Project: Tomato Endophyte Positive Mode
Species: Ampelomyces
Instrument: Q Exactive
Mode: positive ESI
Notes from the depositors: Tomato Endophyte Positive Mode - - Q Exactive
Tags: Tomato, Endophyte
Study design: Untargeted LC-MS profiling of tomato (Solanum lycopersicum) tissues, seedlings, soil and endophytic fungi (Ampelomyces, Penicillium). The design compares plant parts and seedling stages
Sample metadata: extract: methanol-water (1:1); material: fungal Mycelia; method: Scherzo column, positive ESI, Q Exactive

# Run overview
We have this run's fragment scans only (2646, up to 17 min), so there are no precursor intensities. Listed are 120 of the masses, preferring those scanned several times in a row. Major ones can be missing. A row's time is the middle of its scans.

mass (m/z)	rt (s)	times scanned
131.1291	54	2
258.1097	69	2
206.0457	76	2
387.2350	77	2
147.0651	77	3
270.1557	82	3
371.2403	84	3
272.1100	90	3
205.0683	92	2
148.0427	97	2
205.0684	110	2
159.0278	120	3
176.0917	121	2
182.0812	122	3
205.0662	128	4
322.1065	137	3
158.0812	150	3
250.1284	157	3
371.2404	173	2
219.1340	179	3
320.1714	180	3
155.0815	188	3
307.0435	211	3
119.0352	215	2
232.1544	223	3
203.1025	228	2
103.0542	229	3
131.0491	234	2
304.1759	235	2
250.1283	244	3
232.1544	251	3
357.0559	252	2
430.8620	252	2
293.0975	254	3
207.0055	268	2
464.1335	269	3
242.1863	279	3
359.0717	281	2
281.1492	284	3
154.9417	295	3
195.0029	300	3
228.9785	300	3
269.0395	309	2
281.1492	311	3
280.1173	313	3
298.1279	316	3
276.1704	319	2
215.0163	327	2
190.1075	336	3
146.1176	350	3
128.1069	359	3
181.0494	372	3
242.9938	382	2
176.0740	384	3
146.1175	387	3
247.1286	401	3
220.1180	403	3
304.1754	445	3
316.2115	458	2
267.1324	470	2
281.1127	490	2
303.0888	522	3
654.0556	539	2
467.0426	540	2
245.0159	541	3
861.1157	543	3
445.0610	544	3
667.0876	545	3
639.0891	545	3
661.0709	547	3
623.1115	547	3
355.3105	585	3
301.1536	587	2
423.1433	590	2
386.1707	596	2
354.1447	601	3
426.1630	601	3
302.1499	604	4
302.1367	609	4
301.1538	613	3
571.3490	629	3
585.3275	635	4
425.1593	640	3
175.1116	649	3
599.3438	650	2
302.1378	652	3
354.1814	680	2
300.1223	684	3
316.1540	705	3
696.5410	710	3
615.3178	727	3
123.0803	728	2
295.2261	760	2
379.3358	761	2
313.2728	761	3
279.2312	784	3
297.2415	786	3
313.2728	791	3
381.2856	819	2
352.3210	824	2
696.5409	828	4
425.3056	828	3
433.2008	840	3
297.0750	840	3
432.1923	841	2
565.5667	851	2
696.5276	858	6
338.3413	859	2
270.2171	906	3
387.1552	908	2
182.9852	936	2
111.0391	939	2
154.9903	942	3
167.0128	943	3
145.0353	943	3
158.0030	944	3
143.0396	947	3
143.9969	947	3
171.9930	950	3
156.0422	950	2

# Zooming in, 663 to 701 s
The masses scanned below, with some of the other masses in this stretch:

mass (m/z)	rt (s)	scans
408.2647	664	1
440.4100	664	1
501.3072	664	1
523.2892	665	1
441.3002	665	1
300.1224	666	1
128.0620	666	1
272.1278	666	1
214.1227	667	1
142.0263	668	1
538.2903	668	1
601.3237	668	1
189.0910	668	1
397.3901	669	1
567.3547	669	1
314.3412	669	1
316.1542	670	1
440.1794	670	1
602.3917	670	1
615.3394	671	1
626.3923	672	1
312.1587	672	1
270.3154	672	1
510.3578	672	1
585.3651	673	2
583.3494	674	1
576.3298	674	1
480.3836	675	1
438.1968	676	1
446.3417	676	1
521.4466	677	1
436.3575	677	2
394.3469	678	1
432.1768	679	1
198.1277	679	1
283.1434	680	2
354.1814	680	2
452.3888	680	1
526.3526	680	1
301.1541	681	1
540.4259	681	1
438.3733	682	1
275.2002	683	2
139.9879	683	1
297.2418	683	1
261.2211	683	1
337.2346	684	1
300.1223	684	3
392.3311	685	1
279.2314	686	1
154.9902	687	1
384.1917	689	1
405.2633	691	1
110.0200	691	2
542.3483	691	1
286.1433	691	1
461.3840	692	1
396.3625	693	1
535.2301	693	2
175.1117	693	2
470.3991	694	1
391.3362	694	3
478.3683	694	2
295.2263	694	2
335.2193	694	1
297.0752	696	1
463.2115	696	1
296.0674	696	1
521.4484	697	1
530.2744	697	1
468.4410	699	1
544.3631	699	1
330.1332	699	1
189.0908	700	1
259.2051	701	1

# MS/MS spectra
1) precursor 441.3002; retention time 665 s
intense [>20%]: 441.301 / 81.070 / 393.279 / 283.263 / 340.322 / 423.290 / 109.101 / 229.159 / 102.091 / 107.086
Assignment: Neutral losses: H2O to 423.290. Small ions: 109.101 C8H13+, 107.086 C8H11+, 102.091 C5H12NO+, 81.070 C6H9+.

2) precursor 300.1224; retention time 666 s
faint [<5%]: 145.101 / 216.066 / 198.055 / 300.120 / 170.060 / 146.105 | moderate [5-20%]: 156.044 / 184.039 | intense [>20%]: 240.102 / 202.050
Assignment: Ion formula probably C17H18NO4+. Confidence 0.76.
Assigned peaks: m/z 145.101 C11H13+ | m/z 156.044 C10H6NO+ | m/z 184.039 C11H6NO2+ | m/z 202.050 C11H8NO3+ (loss of C6H10O) | m/z 240.102 C15H14NO2+ (loss of C2H4O2) | m/z 300.120 precursor

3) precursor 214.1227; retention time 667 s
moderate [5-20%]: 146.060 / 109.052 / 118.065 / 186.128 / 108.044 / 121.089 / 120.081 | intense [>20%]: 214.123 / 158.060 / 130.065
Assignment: Composition C14H16NO+; not identified further. Confidence 1.00.
Assigned peaks: m/z 108.044 C6H6NO+ | m/z 109.052 C6H7NO+• | m/z 118.065 C8H8N+ (loss of C6H8O) | m/z 120.081 C8H10N+ (loss of C6H6O) | m/z 121.089 C8H11N+• | m/z 130.065 C9H8N+ (loss of C5H8O) | m/z 146.060 C9H8NO+ (loss of C5H8) | m/z 158.060 C10H8NO+ (loss of C4H8) | m/z 186.128 C13H16N+ (loss of CO) | m/z 214.123 precursor

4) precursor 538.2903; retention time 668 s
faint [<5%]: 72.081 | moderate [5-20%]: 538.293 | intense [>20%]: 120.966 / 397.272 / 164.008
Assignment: Ion formula probably C26H46NNaO7P+. Confidence 0.77.
Assigned peaks: m/z 164.008 C2H8NNaO4P+ | m/z 538.293 precursor
Chance of each structure for C26H46NO7P [M+Na]+: AKML C, CC1CCCC=CCCCCCCCCC(O)CC=CC(OP(=O)(O)OCCN)CC=CC(=O)O1 39% | other 61%

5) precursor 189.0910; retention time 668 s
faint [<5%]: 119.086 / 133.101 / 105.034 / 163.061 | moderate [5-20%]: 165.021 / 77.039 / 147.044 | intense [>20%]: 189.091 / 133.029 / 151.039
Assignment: Composition C12H13O2+; not identified further. Confidence 0.99.
Assigned peaks: m/z 77.039 C6H5+ | m/z 105.034 C7H5O+ (loss of C5H8O) | m/z 119.086 C9H11+ (loss of C3H2O2) | m/z 133.029 C8H5O2+ (loss of C4H8) | m/z 133.101 C10H13+ (loss of C2O2) | m/z 147.044 C9H7O2+ (loss of C3H6) | m/z 189.091 precursor

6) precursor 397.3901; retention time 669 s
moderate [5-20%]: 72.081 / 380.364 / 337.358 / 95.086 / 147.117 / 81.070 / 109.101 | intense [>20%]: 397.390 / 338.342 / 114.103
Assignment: Tentatively 5-(diaminomethylideneamino)-N-heptadecylpentanamide, CCCCCCCCCCCCCCCCCNC(=O)CCCCN=C(N)N or a related isomer (C23H48N4O, [M+H]+). Confidence 0.51.
Assigned peaks: m/z 72.081 C4H10N+ | m/z 81.070 C6H9+ | m/z 95.086 C7H11+ | m/z 109.101 C8H13+ | m/z 114.103 C5H12N3+ | m/z 147.117 C11H15+ | m/z 337.358 C22H45N2+ (loss of CH4N2O) | m/z 338.342 C22H44NO+ (loss of CH5N3) | m/z 380.364 C23H46N3O+ (loss of NH3) | m/z 397.390 precursor

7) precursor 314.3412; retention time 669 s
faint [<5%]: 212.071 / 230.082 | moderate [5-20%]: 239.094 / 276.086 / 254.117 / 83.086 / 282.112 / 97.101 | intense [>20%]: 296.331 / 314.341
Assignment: Tentatively the lipid SPB 20:0;O (C20H43NO, [M+H]+). Confidence 0.62.
Assigned peaks: m/z 83.086 C6H11+ | m/z 97.101 C7H13+ | m/z 296.331 C20H42N+ (loss of H2O) | m/z 314.341 precursor

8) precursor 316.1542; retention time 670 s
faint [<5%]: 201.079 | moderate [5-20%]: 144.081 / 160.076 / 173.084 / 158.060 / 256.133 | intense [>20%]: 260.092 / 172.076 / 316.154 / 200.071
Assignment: Composition C18H22NO4+; not identified further. Confidence 1.00. Class: Indoles and derivatives.
Assigned peaks: m/z 144.081 C10H10N+ | m/z 158.060 C10H8NO+ | m/z 160.076 C10H10NO+ | m/z 172.076 C11H10NO+ | m/z 200.071 C12H10NO2+ | m/z 256.133 C16H18NO2+ (loss of C2H4O2) | m/z 260.092 C14H14NO4+ (loss of C4H8) | m/z 316.154 precursor

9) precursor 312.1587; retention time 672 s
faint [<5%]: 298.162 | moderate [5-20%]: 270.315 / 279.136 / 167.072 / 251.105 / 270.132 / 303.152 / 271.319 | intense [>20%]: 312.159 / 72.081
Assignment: Small ions: 72.081 C4H10N+.

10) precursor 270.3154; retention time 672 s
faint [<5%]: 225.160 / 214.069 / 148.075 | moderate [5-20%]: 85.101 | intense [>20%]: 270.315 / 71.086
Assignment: Composition C18H40N+; not identified further. Confidence 1.00. Class: Organonitrogen compounds.
Assigned peaks: m/z 71.086 C5H11+ | m/z 85.101 C6H13+ | m/z 270.315 precursor

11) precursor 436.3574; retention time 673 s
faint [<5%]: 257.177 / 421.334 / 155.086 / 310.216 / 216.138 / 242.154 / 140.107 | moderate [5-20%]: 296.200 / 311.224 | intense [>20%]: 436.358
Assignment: Ion formula probably C30H46NO+. Confidence 0.76.
Assigned peaks: m/z 140.107 C8H14NO+ | m/z 155.086 C12H11+ | m/z 216.138 C14H18NO+ | m/z 242.154 C16H20NO+ | m/z 257.177 C17H23NO+• | m/z 296.200 C20H26NO+ | m/z 310.216 C21H28NO+ | m/z 311.224 C21H29NO+• | m/z 421.334 C29H43NO+• | m/z 436.358 precursor
Chance of each structure for C30H45NO [M+H]+: C=C(CCC(C)C1CCN=C2C3=C(CCC21C)C1(C)C=CC(=O)C(C)(C)C1CC3)C(C)C (in silico) 10% | other 90%

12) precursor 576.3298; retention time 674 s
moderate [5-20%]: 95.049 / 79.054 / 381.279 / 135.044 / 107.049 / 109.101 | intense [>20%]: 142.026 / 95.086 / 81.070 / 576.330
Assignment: Formula candidates: C28H51NO9P+ 0.57; C35H46NO6+ 0.09. Top candidate: [M+H]+ of C28H50NO9P. If C28H51NO9P+: assigned ions: 381.279 C26H37O2+, 142.026 C2H9NO4P+, 135.044 C8H7O2+, 109.101 C8H13+, 107.049 C7H7O+, 95.086 C7H11+, 95.049 C6H7O+, 81.070 C6H9+, 79.054 C6H7+.

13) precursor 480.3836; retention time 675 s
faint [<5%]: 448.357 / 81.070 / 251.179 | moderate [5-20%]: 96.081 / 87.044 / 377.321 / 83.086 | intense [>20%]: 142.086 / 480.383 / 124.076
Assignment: Precursor ion composition C32H50NO2+; no structure assigned.
Assigned peaks: m/z 83.086 C6H11+ | m/z 87.044 C4H7O2+ | m/z 96.081 C6H10N+ | m/z 124.076 C7H10NO+ | m/z 142.086 C7H12NO2+ | m/z 377.321 C28H41+ | m/z 448.357 C31H46NO+ (loss of CH4O) | m/z 480.383 precursor

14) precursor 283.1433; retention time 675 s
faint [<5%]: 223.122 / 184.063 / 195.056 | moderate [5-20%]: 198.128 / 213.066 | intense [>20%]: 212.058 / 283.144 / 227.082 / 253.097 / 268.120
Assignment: Ion formula probably C17H19N2O2+. Confidence 0.60.
Assigned peaks: m/z 198.128 C14H16N+ (loss of C3H3NO2) | m/z 212.058 C12H8N2O2+• | m/z 213.066 C12H9N2O2+ (loss of C5H10) | m/z 227.082 C13H11N2O2+ (loss of C4H8) | m/z 253.097 C15H13N2O2+ (loss of C2H6) | m/z 268.120 C16H16N2O2+• | m/z 283.144 precursor

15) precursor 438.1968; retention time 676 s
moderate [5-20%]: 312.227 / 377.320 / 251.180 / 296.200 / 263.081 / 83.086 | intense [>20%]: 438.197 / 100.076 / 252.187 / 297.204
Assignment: Small ions: 100.076 C5H10NO+, 83.086 C6H11+.

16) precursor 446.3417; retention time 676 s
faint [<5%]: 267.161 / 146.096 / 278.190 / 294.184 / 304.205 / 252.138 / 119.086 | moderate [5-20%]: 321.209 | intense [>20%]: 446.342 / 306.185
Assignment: Ion formula probably C31H44NO+. Confidence 0.59.
Assigned peaks: m/z 146.096 C10H12N+ | m/z 267.161 C18H21NO+• | m/z 278.190 C20H24N+ | m/z 306.185 C21H24NO+ | m/z 321.209 C22H27NO+• | m/z 446.342 precursor

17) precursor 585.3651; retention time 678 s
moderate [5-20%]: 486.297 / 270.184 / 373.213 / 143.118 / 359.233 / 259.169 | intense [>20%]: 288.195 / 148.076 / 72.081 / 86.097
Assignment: Ion formula probably C32H49N4O6+. Confidence 0.50.
Assigned peaks: m/z 72.081 C4H10N+ | m/z 86.097 C5H12N+ | m/z 143.118 C7H15N2O+ | m/z 148.076 C9H10NO+ | m/z 259.169 C17H23O2+ | m/z 288.195 C18H26NO2+ | m/z 359.233 C21H31N2O3+ | m/z 373.213 C21H29N2O4+ | m/z 486.297 C27H40N3O5+ (loss of C5H9NO)

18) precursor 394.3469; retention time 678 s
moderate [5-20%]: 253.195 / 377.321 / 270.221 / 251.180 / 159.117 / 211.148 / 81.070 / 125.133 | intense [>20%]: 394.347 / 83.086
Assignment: Composition C28H44N+; not identified further. Confidence 0.90. Class: Steroids and steroid derivatives.
Assigned peaks: m/z 81.070 C6H9+ | m/z 83.086 C6H11+ | m/z 125.133 C9H17+ | m/z 159.117 C12H15+ | m/z 211.148 C16H19+ | m/z 251.180 C19H23+ | m/z 253.195 C19H25+ | m/z 270.221 C19H28N+ | m/z 377.321 C28H41+ (loss of NH3) | m/z 394.347 precursor

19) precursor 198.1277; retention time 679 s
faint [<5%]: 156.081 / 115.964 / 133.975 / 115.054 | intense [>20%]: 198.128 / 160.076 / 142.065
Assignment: Composition C14H16N+; not identified further.

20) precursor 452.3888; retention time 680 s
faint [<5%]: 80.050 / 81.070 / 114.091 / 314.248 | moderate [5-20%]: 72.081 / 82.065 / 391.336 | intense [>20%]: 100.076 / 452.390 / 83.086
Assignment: Ion formula probably C31H50NO+. Confidence 0.53.
Assigned peaks: m/z 72.081 C4H10N+ | m/z 80.050 C5H6N+ | m/z 82.065 C5H8N+ | m/z 83.086 C6H11+ | m/z 100.076 C5H10NO+ | m/z 391.336 C29H43+ (loss of C2H7NO) | m/z 452.390 precursor

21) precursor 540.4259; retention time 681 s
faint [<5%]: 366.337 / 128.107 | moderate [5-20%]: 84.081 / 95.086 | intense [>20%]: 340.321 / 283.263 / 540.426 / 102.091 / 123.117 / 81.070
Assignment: Composition C31H58NO6+; not identified further. Confidence 0.99. Class: Fatty Acyls.
Assigned peaks: m/z 81.070 C6H9+ | m/z 84.081 C5H10N+ | m/z 95.086 C7H11+ | m/z 102.091 C5H12NO+ | m/z 123.117 C9H15+ | m/z 283.263 C18H35O2+ | m/z 340.321 C21H42NO2+ | m/z 540.426 precursor

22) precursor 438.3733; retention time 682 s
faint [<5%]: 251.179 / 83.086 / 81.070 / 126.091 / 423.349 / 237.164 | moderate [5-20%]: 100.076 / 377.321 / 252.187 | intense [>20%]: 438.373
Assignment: Best formula C30H47NO as [M+H]+; not identified further.
Assigned peaks: m/z 81.070 C6H9+ | m/z 83.086 C6H11+ | m/z 100.076 C5H10NO+ | m/z 126.091 C7H12NO+ | m/z 237.164 C18H21+ | m/z 251.179 C19H23+ | m/z 252.187 C19H24+• | m/z 377.321 C28H41+ (loss of C2H7NO) | m/z 423.349 C29H45NO+• | m/z 438.373 precursor

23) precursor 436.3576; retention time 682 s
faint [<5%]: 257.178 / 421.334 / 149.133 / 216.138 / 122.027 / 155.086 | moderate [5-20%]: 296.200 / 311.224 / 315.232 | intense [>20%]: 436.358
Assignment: Ion formula probably C30H46NO+. Confidence 0.76.
Assigned peaks: m/z 149.133 C11H17+ | m/z 155.086 C12H11+ | m/z 216.138 C14H18NO+ | m/z 257.178 C17H23NO+• | m/z 296.200 C20H26NO+ | m/z 311.224 C21H29NO+• | m/z 421.334 C29H43NO+• | m/z 436.358 precursor
Chance of each structure for C30H45NO [M+H]+: C=C(CCC(C)C1CCN=C2C3=C(CCC21C)C1(C)C=CC(=O)C(C)(C)C1CC3)C(C)C (in silico) 10% | other 90%

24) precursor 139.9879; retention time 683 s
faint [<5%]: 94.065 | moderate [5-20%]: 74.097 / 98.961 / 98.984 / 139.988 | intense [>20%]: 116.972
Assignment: Reads as inorganic or metal-containing ion. Confidence 0.80.

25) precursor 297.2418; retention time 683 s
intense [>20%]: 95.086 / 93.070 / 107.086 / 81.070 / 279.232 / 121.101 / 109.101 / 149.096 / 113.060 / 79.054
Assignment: Tentatively the lipid FA 18:2;O (C18H32O3, [M+H]+). Confidence 0.54.
Assigned peaks: m/z 79.054 C6H7+ | m/z 81.070 C6H9+ | m/z 93.070 C7H9+ | m/z 95.086 C7H11+ | m/z 107.086 C8H11+ | m/z 109.101 C8H13+ | m/z 113.060 C6H9O2+ | m/z 121.101 C9H13+ | m/z 149.096 C10H13O+ | m/z 279.232 C18H31O2+ (loss of H2O)

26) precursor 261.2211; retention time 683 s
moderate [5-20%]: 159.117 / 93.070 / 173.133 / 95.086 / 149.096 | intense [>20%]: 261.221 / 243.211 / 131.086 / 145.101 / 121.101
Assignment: Elutes with scan 25, and together they fit one molecule, C18H32O3, as [M+H]+ there and [M+H-2H2O]+ here. That would make the ion C18H29O+.
Assigned peaks: m/z 93.070 C7H9+ | m/z 95.086 C7H11+ | m/z 121.101 C9H13+ | m/z 131.086 C10H11+ | m/z 145.101 C11H13+ | m/z 149.096 C10H13O+ | m/z 159.117 C12H15+ | m/z 173.133 C13H17+ (loss of C5H12O) | m/z 243.211 C18H27+ (loss of H2O) | m/z 261.221 precursor

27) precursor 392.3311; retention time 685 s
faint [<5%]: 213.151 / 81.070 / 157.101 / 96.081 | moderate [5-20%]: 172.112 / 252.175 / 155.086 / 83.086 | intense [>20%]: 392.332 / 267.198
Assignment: Composition C28H42N+; not identified further. Confidence 0.95.
Assigned peaks: m/z 81.070 C6H9+ | m/z 83.086 C6H11+ | m/z 96.081 C6H10N+ | m/z 155.086 C12H11+ | m/z 157.101 C12H13+ | m/z 172.112 C12H14N+ | m/z 213.151 C15H19N+• | m/z 252.175 C18H22N+ | m/z 267.198 C19H25N+• | m/z 392.332 precursor

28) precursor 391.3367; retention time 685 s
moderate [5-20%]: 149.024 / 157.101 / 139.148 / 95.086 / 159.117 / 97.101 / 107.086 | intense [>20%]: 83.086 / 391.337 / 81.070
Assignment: Ion formula probably C29H43+. Confidence 0.78.
Assigned peaks: m/z 81.070 C6H9+ | m/z 83.086 C6H11+ | m/z 95.086 C7H11+ | m/z 97.101 C7H13+ | m/z 107.086 C8H11+ | m/z 139.148 C10H19+ | m/z 157.101 C12H13+ | m/z 159.117 C12H15+ | m/z 391.337 precursor

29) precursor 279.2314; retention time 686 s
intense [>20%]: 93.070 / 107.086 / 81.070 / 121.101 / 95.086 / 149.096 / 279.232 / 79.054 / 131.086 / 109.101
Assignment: Comes out with scan 25, and together they fit one molecule, C18H32O3, as [M+H]+ there and [M+H-H2O]+ here. That would make the ion C18H31O2+.
Assigned peaks: m/z 79.054 C6H7+ | m/z 81.070 C6H9+ | m/z 93.070 C7H9+ | m/z 95.086 C7H11+ | m/z 107.086 C8H11+ | m/z 109.101 C8H13+ | m/z 121.101 C9H13+ | m/z 131.086 C10H11+ | m/z 149.096 C10H13O+ | m/z 279.232 precursor

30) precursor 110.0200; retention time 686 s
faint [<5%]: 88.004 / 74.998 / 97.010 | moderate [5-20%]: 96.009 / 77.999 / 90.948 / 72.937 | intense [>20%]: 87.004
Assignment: Reads as inorganic or metal-containing ion. Confidence 0.92.

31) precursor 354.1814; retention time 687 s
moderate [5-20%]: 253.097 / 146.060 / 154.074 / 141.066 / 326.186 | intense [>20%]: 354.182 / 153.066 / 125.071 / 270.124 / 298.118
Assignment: Ion C20H24N3O3+, likely [M+H]+ of C20H23N3O3; structure open. Confidence 0.98. Class: Indoles and derivatives.
Assigned peaks: m/z 125.071 C6H9N2O+ | m/z 141.066 C6H9N2O2+ | m/z 146.060 C9H8NO+ | m/z 153.066 C7H9N2O2+ | m/z 154.074 C7H10N2O2+• | m/z 253.097 C15H13N2O2+ | m/z 270.124 C15H16N3O2+ (loss of C5H8O) | m/z 298.118 C16H16N3O3+ (loss of C4H8) | m/z 326.186 C19H24N3O2+ (loss of CO) | m/z 354.182 precursor
Chance of each structure for C20H23N3O3 [M+H]+: Astepyrazinol B, COc1nc(C)c(=O)[nH]c1CC1C(=O)Nc2c(CC=C(C)C)cccc21 40% | other 60%

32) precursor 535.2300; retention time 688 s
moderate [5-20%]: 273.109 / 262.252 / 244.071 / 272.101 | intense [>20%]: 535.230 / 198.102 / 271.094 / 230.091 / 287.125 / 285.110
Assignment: No annotation.

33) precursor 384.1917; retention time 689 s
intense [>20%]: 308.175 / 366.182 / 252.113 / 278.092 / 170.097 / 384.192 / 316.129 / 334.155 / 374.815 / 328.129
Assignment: Ion C21H26N3O4+, likely [M+H]+ of C21H25N3O4; structure open. Confidence 0.88.
Assigned peaks: m/z 170.097 C12H12N+ | m/z 252.113 C15H14N3O+ | m/z 308.175 C19H22N3O+ (loss of C2H4O3) | m/z 316.129 C16H18N3O4+ (loss of C5H8) | m/z 328.129 C17H18N3O4+ (loss of C4H8) | m/z 334.155 C20H20N3O2+ | m/z 366.182 C21H24N3O3+ (loss of H2O) | m/z 384.192 precursor

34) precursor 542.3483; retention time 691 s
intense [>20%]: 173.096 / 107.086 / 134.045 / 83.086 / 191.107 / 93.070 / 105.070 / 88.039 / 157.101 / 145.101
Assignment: Composition C32H48NO6+; not identified further. Confidence 0.94. Class: Steroids and steroid derivatives.
Assigned peaks: m/z 83.086 C6H11+ | m/z 88.039 C3H6NO2+ | m/z 93.070 C7H9+ | m/z 105.070 C8H9+ | m/z 107.086 C8H11+ | m/z 134.045 C4H8NO4+ | m/z 145.101 C11H13+ | m/z 157.101 C12H13+ | m/z 173.096 C12H13O+ | m/z 191.107 C12H15O2+

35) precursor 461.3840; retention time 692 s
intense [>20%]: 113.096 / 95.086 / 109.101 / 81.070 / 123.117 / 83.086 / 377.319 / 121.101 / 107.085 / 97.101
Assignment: Formula candidates: C26H53O6+ 0.81. Top candidate: [M+H]+ of C26H52O6. If C26H53O6+: assigned ions: 123.117 C9H15+, 121.101 C9H13+, 113.096 C7H13O+, 109.101 C8H13+, 107.085 C8H11+, 97.101 C7H13+, 95.086 C7H11+, 83.086 C6H11+, 81.070 C6H9+.

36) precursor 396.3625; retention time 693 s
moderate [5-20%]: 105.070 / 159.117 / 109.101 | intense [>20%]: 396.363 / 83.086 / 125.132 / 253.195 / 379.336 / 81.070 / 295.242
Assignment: Ion formula probably C28H46N+. Confidence 0.70. Class: Steroids and steroid derivatives.
Assigned peaks: m/z 81.070 C6H9+ | m/z 83.086 C6H11+ | m/z 105.070 C8H9+ | m/z 109.101 C8H13+ | m/z 125.132 C9H17+ | m/z 159.117 C12H15+ | m/z 253.195 C19H25+ | m/z 295.242 C22H31+ | m/z 379.336 C28H43+ (loss of NH3) | m/z 396.363 precursor

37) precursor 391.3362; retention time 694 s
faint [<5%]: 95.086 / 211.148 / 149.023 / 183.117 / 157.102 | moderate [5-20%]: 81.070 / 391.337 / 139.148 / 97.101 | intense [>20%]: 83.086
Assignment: Ion formula probably C29H43+. Confidence 0.78.
Assigned peaks: m/z 81.070 C6H9+ | m/z 83.086 C6H11+ | m/z 95.086 C7H11+ | m/z 97.101 C7H13+ | m/z 139.148 C10H19+ | m/z 211.148 C16H19+ | m/z 391.337 precursor

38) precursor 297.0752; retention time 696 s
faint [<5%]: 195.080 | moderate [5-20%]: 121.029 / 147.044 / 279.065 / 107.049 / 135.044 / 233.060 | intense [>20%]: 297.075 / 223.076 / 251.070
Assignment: Level 2: C17H12O5 | [M+H]+ | C1(=Cc2ccc(O)cc2)OC(=O)C(c2ccc(O)cc2)C1=O.
Assigned peaks: m/z 107.049 C7H7O+ | m/z 121.029 C7H5O2+ | m/z 135.044 C8H7O2+ | m/z 147.044 C9H7O2+ coumaroyl acylium | m/z 195.080 C14H11O+ | m/z 223.076 C15H11O2+ (loss of C2H2O3) | m/z 233.060 C16H9O2+ (loss of CH2O2 + H2O) | m/z 251.070 C16H11O3+ (loss of CH2O2) | m/z 279.065 C17H11O4+ (loss of H2O) | m/z 297.075 precursor

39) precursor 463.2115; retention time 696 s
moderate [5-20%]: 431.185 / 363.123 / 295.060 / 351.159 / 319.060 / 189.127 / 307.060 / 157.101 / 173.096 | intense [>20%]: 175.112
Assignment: Ion C28H31O6+, likely [M+H]+ of C28H30O6; structure open. Confidence 0.70.
Assigned peaks: m/z 157.101 C12H13+ | m/z 173.096 C12H13O+ | m/z 175.112 C12H15O+ | m/z 189.127 C13H17O+ | m/z 295.060 C17H11O5+ | m/z 307.060 C18H11O5+ | m/z 319.060 C19H11O5+ | m/z 351.159 C22H23O4+ | m/z 363.123 C22H19O5+ | m/z 431.185 C27H27O5+ (loss of CH4O)

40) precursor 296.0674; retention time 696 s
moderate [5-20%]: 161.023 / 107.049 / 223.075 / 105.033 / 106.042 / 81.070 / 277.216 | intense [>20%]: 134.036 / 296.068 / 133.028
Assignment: Small ions: 107.049 C7H7O+, 81.070 C6H9+. Formula candidates: C14H15ClNO4+ 0.14.

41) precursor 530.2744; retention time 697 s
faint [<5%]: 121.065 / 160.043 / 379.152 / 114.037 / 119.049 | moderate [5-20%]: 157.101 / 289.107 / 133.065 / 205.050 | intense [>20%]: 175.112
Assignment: Formula candidates: C29H40NO8+ 0.84. If C29H40NO8+: peaks explained: 289.107 C16H17O5+, 205.050 C11H9O4+, 175.112 C12H15O+, 157.101 C12H13+, 133.065 C9H9O+, 121.065 C8H9O+.

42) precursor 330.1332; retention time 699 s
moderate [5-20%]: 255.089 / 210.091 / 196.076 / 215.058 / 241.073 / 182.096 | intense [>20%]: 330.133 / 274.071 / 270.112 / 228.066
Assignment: Composition C18H20NO5+; not identified further. Confidence 0.95.
Assigned peaks: m/z 182.096 C13H12N+ | m/z 196.076 C13H10NO+ | m/z 210.091 C14H12NO+ | m/z 215.058 C12H9NO3+• | m/z 228.066 C13H10NO3+ | m/z 241.073 C14H11NO3+• | m/z 255.089 C15H13NO3+• | m/z 270.112 C16H16NO3+ (loss of C2H4O2) | m/z 274.071 C14H12NO5+ (loss of C4H8) | m/z 330.133 precursor

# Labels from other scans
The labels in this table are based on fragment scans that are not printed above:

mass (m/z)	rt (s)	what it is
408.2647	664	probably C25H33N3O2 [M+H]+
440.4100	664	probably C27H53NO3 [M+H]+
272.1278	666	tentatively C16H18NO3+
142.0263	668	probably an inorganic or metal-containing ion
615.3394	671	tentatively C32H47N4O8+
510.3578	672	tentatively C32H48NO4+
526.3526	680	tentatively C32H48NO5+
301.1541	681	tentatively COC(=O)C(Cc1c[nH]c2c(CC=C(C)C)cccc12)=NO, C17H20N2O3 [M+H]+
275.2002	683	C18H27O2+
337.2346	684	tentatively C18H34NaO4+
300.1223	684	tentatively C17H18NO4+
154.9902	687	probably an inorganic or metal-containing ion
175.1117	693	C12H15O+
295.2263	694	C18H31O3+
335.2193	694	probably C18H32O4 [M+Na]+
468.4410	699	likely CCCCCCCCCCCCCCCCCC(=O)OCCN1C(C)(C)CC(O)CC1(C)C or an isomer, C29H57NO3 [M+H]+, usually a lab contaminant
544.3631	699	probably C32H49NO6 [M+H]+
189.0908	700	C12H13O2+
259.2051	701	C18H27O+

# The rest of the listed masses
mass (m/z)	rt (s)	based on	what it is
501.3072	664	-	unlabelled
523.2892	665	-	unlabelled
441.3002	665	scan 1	unlabelled
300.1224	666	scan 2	tentatively C17H18NO4+
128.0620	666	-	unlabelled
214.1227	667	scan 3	C14H16NO+
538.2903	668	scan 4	tentatively C26H46NNaO7P+
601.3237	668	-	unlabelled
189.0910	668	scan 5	C12H13O2+
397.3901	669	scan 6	tentatively 5-(diaminomethylideneamino)-N-heptadecylpentanamide or an isomer, C23H48N4O [M+H]+
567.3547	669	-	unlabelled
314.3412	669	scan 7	tentatively SPB 20:0;O, C20H43NO [M+H]+
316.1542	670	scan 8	C18H22NO4+
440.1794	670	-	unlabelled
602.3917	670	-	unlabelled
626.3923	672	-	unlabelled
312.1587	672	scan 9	unlabelled
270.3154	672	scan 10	C18H40N+
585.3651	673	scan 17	tentatively C32H49N4O6+
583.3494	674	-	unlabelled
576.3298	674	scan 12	unlabelled
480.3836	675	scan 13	C32H50NO2+
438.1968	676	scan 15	unlabelled
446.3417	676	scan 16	tentatively C31H44NO+
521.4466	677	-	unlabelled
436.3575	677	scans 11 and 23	tentatively C30H46NO+
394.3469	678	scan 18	C28H44N+
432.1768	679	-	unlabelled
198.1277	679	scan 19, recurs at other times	probably C14H16N+ (perhaps background, or a peak's tail)
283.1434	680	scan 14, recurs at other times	tentatively C17H19N2O2+ (perhaps background, or a peak's tail)
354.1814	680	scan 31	probably C20H23N3O3 [M+H]+
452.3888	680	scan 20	tentatively C31H50NO+
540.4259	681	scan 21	C31H58NO6+
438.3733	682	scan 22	probably C30H47NO [M+H]+
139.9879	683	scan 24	probably an inorganic or metal-containing ion
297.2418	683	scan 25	tentatively FA 18:2;O, C18H32O3 [M+H]+
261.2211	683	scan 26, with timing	probably [M+H-2H2O]+ of the molecule that gives 297.2418 (tentatively FA 18:2;O)
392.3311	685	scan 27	C28H42N+
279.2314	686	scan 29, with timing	probably [M+H-H2O]+ of the molecule that gives 297.2418 (tentatively FA 18:2;O)
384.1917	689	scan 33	probably C21H25N3O4 [M+H]+
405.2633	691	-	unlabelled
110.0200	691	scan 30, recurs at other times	probably an inorganic or metal-containing ion (perhaps background, or a peak's tail)
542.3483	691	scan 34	C32H48NO6+
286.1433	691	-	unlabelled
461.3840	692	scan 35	unlabelled
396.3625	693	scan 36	tentatively C28H46N+
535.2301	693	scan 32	unlabelled
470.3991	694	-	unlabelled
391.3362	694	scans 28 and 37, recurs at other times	tentatively C29H43+ (perhaps background, or a peak's tail)
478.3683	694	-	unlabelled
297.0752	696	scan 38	putatively O=C1OC(=Cc2ccc(O)cc2)C(=O)C1c1ccc(O)cc1, C17H12O5 [M+H]+
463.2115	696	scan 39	probably C28H30O6 [M+H]+
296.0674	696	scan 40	unlabelled
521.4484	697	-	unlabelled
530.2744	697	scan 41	unlabelled
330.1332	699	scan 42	C18H20NO5+

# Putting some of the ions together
- At 683 s, 3 masses probably come from one molecule, tentatively FA 18:2;O (C18H32O3): 297.2418 [M+H]+, 279.2314 [M+H-H2O]+ and 261.2211 [M+H-2H2O]+.